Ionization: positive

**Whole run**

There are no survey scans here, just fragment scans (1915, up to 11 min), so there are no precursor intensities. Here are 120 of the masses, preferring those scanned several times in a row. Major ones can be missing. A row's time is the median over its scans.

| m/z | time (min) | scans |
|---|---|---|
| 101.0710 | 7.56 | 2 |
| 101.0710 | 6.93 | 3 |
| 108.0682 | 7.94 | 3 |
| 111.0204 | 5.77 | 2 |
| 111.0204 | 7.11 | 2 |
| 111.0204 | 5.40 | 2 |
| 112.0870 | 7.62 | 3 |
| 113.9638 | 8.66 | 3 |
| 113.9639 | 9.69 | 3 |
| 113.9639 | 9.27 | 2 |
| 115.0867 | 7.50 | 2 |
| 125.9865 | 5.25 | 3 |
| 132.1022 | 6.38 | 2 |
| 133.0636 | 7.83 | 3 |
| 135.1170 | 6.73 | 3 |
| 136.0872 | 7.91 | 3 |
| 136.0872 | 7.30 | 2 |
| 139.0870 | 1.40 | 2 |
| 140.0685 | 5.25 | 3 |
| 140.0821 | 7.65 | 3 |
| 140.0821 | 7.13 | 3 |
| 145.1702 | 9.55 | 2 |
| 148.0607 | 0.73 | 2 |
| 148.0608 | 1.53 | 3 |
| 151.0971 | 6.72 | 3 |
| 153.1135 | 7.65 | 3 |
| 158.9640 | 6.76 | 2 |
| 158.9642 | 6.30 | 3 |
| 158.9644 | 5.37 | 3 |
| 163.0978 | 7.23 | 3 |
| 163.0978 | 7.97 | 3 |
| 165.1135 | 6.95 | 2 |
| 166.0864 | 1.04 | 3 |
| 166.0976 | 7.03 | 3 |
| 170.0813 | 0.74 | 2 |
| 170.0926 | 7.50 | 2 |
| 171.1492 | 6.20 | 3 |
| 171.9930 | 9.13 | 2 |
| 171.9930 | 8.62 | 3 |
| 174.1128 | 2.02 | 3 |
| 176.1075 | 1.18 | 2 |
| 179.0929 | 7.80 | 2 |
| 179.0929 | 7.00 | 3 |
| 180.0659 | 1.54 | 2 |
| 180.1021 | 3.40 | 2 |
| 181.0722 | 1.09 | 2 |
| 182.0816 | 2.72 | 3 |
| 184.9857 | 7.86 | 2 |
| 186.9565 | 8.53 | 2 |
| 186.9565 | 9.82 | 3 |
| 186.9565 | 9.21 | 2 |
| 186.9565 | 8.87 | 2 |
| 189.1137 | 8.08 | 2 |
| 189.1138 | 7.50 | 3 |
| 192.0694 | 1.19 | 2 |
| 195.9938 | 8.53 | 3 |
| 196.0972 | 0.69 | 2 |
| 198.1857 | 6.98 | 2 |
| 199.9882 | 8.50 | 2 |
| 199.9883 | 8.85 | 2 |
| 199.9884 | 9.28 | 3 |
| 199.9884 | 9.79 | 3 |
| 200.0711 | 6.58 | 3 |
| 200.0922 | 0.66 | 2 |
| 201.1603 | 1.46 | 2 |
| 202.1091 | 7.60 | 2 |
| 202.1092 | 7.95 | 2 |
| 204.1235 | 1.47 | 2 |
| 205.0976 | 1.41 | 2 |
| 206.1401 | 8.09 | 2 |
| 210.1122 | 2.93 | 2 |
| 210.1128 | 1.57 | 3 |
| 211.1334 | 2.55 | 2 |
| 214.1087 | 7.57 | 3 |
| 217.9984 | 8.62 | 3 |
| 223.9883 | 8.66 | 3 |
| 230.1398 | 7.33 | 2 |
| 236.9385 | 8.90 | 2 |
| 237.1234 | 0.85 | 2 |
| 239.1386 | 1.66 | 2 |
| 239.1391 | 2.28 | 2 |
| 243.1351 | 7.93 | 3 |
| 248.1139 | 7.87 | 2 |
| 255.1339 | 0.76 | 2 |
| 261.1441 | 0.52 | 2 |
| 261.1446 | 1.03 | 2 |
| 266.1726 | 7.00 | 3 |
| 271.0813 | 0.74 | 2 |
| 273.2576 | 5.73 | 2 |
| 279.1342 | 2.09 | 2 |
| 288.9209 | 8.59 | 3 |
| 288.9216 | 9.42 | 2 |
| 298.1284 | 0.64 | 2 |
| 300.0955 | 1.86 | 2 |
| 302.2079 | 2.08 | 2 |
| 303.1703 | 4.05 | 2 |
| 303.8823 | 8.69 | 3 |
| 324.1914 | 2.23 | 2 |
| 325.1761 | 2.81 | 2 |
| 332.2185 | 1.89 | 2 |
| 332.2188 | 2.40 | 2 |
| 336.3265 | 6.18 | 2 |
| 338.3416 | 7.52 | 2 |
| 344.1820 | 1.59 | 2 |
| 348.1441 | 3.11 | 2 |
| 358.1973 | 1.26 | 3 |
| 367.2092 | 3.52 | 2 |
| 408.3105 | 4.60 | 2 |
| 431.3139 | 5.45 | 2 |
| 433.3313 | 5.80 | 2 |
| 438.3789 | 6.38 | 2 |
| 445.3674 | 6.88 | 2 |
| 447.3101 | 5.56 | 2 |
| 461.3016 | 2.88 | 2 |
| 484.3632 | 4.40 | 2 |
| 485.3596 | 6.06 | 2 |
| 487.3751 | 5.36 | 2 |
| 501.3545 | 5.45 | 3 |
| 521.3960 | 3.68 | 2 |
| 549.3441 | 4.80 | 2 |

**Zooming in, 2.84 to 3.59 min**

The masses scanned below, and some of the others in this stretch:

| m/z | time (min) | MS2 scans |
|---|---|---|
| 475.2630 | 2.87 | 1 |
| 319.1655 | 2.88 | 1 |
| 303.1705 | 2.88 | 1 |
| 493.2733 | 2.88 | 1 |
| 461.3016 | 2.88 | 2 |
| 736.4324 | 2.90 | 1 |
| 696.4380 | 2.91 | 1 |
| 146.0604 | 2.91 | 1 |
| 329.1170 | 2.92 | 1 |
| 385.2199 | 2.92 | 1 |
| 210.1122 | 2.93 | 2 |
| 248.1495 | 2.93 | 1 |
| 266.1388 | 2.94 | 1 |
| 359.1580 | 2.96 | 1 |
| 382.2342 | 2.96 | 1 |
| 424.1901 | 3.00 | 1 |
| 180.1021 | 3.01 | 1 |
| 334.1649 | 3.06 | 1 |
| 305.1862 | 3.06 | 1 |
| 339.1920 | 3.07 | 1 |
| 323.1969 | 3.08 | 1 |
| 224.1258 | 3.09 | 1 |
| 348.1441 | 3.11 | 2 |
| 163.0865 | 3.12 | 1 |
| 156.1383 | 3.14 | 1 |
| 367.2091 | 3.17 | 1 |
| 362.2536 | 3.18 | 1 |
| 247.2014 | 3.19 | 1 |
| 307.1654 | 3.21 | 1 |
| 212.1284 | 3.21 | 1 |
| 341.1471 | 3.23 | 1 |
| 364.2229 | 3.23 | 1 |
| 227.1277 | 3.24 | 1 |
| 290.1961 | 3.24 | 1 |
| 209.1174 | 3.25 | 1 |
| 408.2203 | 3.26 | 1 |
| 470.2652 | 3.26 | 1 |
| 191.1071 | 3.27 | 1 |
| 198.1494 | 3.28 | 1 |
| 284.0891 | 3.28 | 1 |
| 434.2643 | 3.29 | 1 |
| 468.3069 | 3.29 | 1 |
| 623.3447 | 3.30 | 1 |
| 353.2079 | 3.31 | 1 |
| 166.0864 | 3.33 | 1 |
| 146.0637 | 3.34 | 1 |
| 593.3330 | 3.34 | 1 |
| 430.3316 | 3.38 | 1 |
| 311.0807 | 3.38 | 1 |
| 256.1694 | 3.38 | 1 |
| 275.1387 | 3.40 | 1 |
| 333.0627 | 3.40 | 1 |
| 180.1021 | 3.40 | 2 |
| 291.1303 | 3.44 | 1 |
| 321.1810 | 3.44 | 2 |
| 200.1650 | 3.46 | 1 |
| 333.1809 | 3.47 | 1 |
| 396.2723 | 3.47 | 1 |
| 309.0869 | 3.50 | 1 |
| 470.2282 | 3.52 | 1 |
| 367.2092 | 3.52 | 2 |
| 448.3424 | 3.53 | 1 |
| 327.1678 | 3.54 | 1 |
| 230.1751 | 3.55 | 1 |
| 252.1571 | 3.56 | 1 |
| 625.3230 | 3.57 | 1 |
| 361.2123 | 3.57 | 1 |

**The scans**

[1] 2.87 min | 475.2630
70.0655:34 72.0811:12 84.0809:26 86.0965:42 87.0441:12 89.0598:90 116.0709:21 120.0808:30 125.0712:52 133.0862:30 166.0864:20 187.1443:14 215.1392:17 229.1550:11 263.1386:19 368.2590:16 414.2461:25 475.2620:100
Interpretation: Low-mass fragments fit 125.0712 C6H9N2O+, 120.0808 C8H10N+, 89.0598 C4H9O2+, 86.0965 C5H12N+, 70.0655 C4H8N+. Often a marker: 120.0808 (phenylalanine immonium), 89.0598 (polyethylene glycol unit), 86.0965 (leucine or isoleucine immonium); isomers are possible. No formula scored well. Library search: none.

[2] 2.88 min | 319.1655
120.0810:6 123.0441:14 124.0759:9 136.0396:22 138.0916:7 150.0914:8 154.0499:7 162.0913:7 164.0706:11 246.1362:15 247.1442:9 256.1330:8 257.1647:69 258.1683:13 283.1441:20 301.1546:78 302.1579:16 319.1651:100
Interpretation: Likely formula C17H22N2O4 ([M+H]+, ion C17H23N2O4+). Confidence 0.89.

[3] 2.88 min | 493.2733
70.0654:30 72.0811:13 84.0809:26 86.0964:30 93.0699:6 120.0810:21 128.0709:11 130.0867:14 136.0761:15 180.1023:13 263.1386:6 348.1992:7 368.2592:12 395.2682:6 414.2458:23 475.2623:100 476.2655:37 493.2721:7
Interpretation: Precursor loses H2O to 475.2623. Low-mass fragments fit 136.0761 C8H10NO+, 120.0810 C8H10N+, 86.0964 C5H12N+, 84.0809 C5H10N+, 70.0654 C4H8N+. Often a marker: 120.0810 (phenylalanine immonium), 86.0964 (leucine or isoleucine immonium), 84.0809 (lysine or pipecolate immonium); isomers are possible. No formula scored well. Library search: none.

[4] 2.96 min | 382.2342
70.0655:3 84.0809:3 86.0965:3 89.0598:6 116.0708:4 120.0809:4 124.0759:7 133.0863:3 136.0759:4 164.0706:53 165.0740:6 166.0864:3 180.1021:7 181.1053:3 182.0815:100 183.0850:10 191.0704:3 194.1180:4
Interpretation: Tentative composition C19H32N3O5+. This scan alone may not settle the call. Confidence 0.76.

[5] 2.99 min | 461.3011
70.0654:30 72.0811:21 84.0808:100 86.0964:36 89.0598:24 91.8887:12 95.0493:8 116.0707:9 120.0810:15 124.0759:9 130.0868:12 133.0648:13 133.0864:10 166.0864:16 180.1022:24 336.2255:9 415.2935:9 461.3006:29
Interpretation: Tentative composition C26H41N2O5+. Confidence 0.80.

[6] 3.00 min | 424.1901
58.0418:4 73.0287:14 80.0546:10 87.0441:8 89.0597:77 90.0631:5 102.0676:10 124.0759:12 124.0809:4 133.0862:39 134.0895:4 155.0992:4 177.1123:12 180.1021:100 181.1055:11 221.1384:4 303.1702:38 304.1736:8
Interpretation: Low-mass fragments fit 133.0862 C6H13O3+, 124.0759 C7H10NO+, 89.0597 C4H9O2+, 87.0441 C4H7O2+, 73.0287 C3H5O2+. Often a marker: 133.0862 (polyethylene glycol unit), 89.0597 (polyethylene glycol unit); isomers are possible. Ranked ion formulas (unconfirmed): C20H30N3O5S+, score 0.47. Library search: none.

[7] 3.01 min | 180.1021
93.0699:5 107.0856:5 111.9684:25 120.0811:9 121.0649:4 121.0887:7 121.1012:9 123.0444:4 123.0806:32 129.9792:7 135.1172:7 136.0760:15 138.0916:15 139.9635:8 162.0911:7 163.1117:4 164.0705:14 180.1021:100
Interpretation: Composition C10H14NO2+; not identified further. Confidence 1.00.

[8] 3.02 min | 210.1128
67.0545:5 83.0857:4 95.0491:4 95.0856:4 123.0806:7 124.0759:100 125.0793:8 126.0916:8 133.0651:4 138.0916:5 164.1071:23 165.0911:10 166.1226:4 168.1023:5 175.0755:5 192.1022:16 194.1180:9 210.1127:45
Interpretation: Composition C11H16NO3+; not identified further. Confidence 0.99.

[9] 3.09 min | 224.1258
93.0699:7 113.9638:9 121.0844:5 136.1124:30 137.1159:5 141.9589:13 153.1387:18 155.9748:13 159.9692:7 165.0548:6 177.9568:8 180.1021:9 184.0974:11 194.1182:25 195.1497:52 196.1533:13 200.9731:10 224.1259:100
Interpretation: Composition C10H19NNaO3+; not identified further. Another ion of the same compound would help confirm this.

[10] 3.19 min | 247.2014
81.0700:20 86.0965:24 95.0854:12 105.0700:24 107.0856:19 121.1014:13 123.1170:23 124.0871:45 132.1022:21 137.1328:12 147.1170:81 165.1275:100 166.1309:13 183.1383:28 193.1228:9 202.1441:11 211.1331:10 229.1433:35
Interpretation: Precursor loses C2H7N to 202.1441. Low-mass fragments fit 132.1022 C6H14NO2+, 123.1170 C9H15+, 95.0854 C7H11+, 86.0965 C5H12N+, 81.0700 C6H9+. Often a marker: 86.0965 (leucine or isoleucine immonium); isomers are possible. No formula scored well. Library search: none.

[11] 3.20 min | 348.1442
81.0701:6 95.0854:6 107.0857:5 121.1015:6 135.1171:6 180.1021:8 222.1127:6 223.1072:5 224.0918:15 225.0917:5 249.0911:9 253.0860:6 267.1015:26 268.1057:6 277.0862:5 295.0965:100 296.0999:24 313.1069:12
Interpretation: Likely formula C18H18O6 ([M+NH4]+, ion C18H22NO6+). Confidence 0.95.
Possible structures for C18H18O6 [M+NH4]+ (probability):
  20% O=C(O)CCc1ccc(O)c(-c2cc(CCC(=O)O)ccc2O)c1
  5% 2,2-bis(3-hydroxyphenyl)hexanedioic acid, O=C(O)CCCC(C(=O)O)(c1cccc(O)c1)c1cccc(O)c1
  75% none of these

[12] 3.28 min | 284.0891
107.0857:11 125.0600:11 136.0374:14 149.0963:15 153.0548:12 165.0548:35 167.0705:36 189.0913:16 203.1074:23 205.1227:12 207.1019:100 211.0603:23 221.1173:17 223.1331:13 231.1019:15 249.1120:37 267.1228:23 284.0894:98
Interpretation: Probably not a sample metabolite as such: calcium adduct ion, CaC8H19N3O4Na+. Confidence 0.53.

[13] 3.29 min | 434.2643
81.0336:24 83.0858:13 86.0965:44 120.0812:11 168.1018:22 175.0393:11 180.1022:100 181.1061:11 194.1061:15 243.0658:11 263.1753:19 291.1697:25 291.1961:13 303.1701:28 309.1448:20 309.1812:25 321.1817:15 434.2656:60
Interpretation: Tentative composition C23H36N3O5+. This scan alone may not settle the call. Confidence 0.80.

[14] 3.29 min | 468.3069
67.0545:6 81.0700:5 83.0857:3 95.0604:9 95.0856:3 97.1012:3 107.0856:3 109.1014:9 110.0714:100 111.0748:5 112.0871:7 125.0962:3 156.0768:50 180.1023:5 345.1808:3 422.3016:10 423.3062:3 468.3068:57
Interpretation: Likely formula C24H41N3O6 ([M+H]+, ion C24H42N3O6+). Confidence 0.94.

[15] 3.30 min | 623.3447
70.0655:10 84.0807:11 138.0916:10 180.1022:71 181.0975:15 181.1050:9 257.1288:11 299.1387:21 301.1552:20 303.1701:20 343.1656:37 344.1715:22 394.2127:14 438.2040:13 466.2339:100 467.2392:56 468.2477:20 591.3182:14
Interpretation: Precursor loses CH4O to 591.3182. Tentative composition C34H47N4O7+. Confidence 0.66.

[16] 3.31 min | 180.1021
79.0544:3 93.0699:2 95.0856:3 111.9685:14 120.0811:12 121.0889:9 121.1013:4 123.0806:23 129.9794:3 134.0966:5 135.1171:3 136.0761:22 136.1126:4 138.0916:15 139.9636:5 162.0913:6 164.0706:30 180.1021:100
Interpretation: Composition C10H14NO2+; not identified further. Confidence 1.00.

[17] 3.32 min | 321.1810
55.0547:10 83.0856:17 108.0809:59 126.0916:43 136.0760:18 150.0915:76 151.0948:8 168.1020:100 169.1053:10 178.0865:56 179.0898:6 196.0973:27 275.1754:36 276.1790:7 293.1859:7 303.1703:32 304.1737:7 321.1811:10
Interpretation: Likely formula C17H24N2O4 ([M+H]+, ion C17H25N2O4+). Confidence 0.92.

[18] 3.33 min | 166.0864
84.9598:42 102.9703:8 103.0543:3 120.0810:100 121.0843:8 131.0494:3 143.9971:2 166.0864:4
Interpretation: Composition C9H12NO2+; not identified further. Possibly formed in the source. Confidence 1.00.

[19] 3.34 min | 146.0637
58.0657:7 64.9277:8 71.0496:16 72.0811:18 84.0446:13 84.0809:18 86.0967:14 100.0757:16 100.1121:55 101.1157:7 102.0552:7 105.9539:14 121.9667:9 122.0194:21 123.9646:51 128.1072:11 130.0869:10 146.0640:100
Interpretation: Tentative composition C6H12NOS+. The call may need more than this one scan.

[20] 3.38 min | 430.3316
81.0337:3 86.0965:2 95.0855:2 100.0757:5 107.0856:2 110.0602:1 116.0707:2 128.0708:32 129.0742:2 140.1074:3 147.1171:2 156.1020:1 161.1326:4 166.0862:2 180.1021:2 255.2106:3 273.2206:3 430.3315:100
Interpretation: Likely formula C27H43NO3 ([M+H]+, ion C27H44NO3+). Confidence 0.90.

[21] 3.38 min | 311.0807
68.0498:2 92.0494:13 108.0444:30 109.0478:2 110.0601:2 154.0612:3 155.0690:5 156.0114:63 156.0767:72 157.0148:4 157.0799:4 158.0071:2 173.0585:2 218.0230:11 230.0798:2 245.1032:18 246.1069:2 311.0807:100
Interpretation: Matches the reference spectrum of Sulfadimethoxine. Formula C12H14N4O4S, ion [M+H]+, structure COc1cc(NS(=O)(=O)c2ccc(N)cc2)nc(OC)n1. The spectrum does not separate it from Sulfadoxine (COc1ncnc(NS(=O)(=O)c2ccc(N)cc2)c1OC).

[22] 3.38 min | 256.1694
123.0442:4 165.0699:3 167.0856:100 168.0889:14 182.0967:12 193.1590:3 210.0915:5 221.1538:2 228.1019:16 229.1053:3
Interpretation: Composition C17H22NO+; not identified further. Confidence 0.99.

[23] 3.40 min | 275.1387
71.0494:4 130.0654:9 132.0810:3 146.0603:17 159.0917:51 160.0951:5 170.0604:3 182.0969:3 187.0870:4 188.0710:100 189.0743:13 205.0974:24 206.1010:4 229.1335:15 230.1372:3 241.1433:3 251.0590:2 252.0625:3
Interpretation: Likely formula C15H18N2O3 ([M+H]+, ion C15H19N2O3+). Confidence 0.99.
Possible structures for C15H18N2O3 [M+H]+ (probability):
  7% 3-(1H-indol-3-yl)-2-(2-methylpropanamido)propanoic acid, CC(C)C(=O)NC(Cc1c[nH]c2ccccc12)C(=O)O
  5% C4:0 N-Acyl Tryptophan, CCCC(=O)NC(Cc1c[nH]c2ccccc12)C(=O)O (in silico)
  88% none of these

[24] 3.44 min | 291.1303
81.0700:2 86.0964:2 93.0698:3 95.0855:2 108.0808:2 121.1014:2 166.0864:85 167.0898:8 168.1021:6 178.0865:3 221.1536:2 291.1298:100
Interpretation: Tentative composition C10H19N4O6+. The call may need more than this one scan. Confidence 0.71.
Possible structures for C10H18N4O6 [M+H]+ (probability):
  53% Argininosuccinic acid, N=C(NCCCC(N)C(=O)O)NC(CC(=O)O)C(=O)O
  47% none of these

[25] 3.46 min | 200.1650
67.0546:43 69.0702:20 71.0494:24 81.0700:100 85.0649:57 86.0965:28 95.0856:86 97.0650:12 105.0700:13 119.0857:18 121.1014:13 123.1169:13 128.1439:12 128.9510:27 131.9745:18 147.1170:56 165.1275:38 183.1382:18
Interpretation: Composition C11H22NO2+; not identified further. Confidence 0.96.

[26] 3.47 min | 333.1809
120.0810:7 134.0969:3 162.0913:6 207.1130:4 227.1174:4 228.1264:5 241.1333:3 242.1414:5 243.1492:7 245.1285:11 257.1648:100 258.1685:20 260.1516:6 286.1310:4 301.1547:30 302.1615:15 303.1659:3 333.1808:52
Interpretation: Likely formula C18H24N2O4 ([M+H]+, ion C18H25N2O4+). Confidence 0.97.

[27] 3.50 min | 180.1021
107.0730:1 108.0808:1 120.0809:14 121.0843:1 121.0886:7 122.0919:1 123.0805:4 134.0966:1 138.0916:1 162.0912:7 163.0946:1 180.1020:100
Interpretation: Composition C10H14NO2+; not identified further. Possibly formed in the source. Confidence 1.00.

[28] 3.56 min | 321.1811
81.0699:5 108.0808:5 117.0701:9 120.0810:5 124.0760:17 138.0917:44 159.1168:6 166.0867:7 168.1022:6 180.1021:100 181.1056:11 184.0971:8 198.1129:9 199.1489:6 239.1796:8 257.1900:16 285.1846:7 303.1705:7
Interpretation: Likely formula C17H24N2O4 ([M+H]+, ion C17H25N2O4+). Confidence 0.77.

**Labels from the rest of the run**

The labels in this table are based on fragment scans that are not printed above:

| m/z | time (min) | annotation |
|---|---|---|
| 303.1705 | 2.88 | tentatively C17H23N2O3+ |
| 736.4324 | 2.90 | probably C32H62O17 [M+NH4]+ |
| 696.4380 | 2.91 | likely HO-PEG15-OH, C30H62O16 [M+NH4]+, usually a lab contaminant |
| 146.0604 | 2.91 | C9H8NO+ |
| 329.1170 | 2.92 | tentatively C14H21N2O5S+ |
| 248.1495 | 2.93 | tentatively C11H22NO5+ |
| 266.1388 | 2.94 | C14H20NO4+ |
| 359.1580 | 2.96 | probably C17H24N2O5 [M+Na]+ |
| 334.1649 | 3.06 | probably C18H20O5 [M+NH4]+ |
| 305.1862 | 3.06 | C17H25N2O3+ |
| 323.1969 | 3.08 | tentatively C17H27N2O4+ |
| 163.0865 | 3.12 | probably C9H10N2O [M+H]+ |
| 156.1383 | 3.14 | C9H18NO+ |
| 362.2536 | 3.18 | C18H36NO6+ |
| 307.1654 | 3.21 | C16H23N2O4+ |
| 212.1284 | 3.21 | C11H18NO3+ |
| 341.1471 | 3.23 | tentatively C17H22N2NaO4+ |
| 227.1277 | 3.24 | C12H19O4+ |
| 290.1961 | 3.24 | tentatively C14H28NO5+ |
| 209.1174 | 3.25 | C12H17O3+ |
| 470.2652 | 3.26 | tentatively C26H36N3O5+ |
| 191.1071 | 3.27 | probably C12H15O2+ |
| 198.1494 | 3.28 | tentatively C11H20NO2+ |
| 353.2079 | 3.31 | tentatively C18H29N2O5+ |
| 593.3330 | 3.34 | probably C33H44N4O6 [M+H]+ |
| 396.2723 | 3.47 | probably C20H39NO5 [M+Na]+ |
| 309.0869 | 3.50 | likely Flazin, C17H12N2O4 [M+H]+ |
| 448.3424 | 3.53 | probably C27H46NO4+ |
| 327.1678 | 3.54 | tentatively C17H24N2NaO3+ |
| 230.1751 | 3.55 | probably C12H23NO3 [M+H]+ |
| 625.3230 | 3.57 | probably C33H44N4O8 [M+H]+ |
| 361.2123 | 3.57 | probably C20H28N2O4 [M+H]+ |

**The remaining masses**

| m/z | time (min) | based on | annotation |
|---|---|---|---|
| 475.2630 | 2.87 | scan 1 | not assigned |
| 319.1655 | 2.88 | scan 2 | probably C17H22N2O4 [M+H]+ |
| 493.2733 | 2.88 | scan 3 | not assigned |
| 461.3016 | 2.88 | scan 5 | tentatively C26H41N2O5+ |
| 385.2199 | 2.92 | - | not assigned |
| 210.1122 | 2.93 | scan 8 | C11H16NO3+ |
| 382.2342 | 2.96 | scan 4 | tentatively C19H32N3O5+ |
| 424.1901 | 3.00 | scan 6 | not assigned |
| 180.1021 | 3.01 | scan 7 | C10H14NO2+ |
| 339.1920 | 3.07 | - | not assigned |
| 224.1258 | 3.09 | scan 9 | probably C10H19NNaO3+ |
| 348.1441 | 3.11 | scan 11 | probably C18H18O6 [M+NH4]+ |
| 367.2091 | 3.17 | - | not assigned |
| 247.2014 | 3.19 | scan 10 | not assigned |
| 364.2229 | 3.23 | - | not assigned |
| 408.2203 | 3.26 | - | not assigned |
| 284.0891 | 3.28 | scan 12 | probably a calcium adduct ion |
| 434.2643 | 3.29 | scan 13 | tentatively C23H36N3O5+ |
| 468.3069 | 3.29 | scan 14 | probably C24H41N3O6 [M+H]+ |
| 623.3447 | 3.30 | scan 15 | tentatively C34H47N4O7+ |
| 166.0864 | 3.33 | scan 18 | C9H12NO2+ |
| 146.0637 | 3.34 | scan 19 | tentatively C6H12NOS+ |
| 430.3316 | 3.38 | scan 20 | probably C27H43NO3 [M+H]+ |
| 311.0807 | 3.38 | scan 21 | putatively Sulfadimethoxine or an isomer, C12H14N4O4S [M+H]+, often an added standard |
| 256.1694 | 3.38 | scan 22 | C17H22NO+ |
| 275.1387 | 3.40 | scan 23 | probably C15H18N2O3 [M+H]+ |
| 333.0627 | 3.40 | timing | probably [M+Na]+ of the molecule that gives 311.0807 (putatively Sulfadimethoxine or an isomer), often an added standard |
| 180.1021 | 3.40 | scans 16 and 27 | C10H14NO2+ |
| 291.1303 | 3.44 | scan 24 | tentatively C10H19N4O6+ |
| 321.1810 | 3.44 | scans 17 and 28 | probably C17H24N2O4 [M+H]+ |
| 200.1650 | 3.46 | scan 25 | C11H22NO2+ |
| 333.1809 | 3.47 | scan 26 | probably C18H24N2O4 [M+H]+ |
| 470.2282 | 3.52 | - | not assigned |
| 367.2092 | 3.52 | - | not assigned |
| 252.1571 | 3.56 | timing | probably [M+Na]+ of the molecule that gives 230.1751 (C12H23NO3) |

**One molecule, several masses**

- At 3.38 min, 2 masses probably come from one molecule, putatively Sulfadimethoxine or an isomer (C12H14N4O4S), often an added standard: 311.0807 [M+H]+ and 333.0627 [M+Na]+.
- At 3.55 min, 2 masses probably come from one molecule, C12H23NO3: 230.1751 [M+H]+ and 252.1571 [M+Na]+.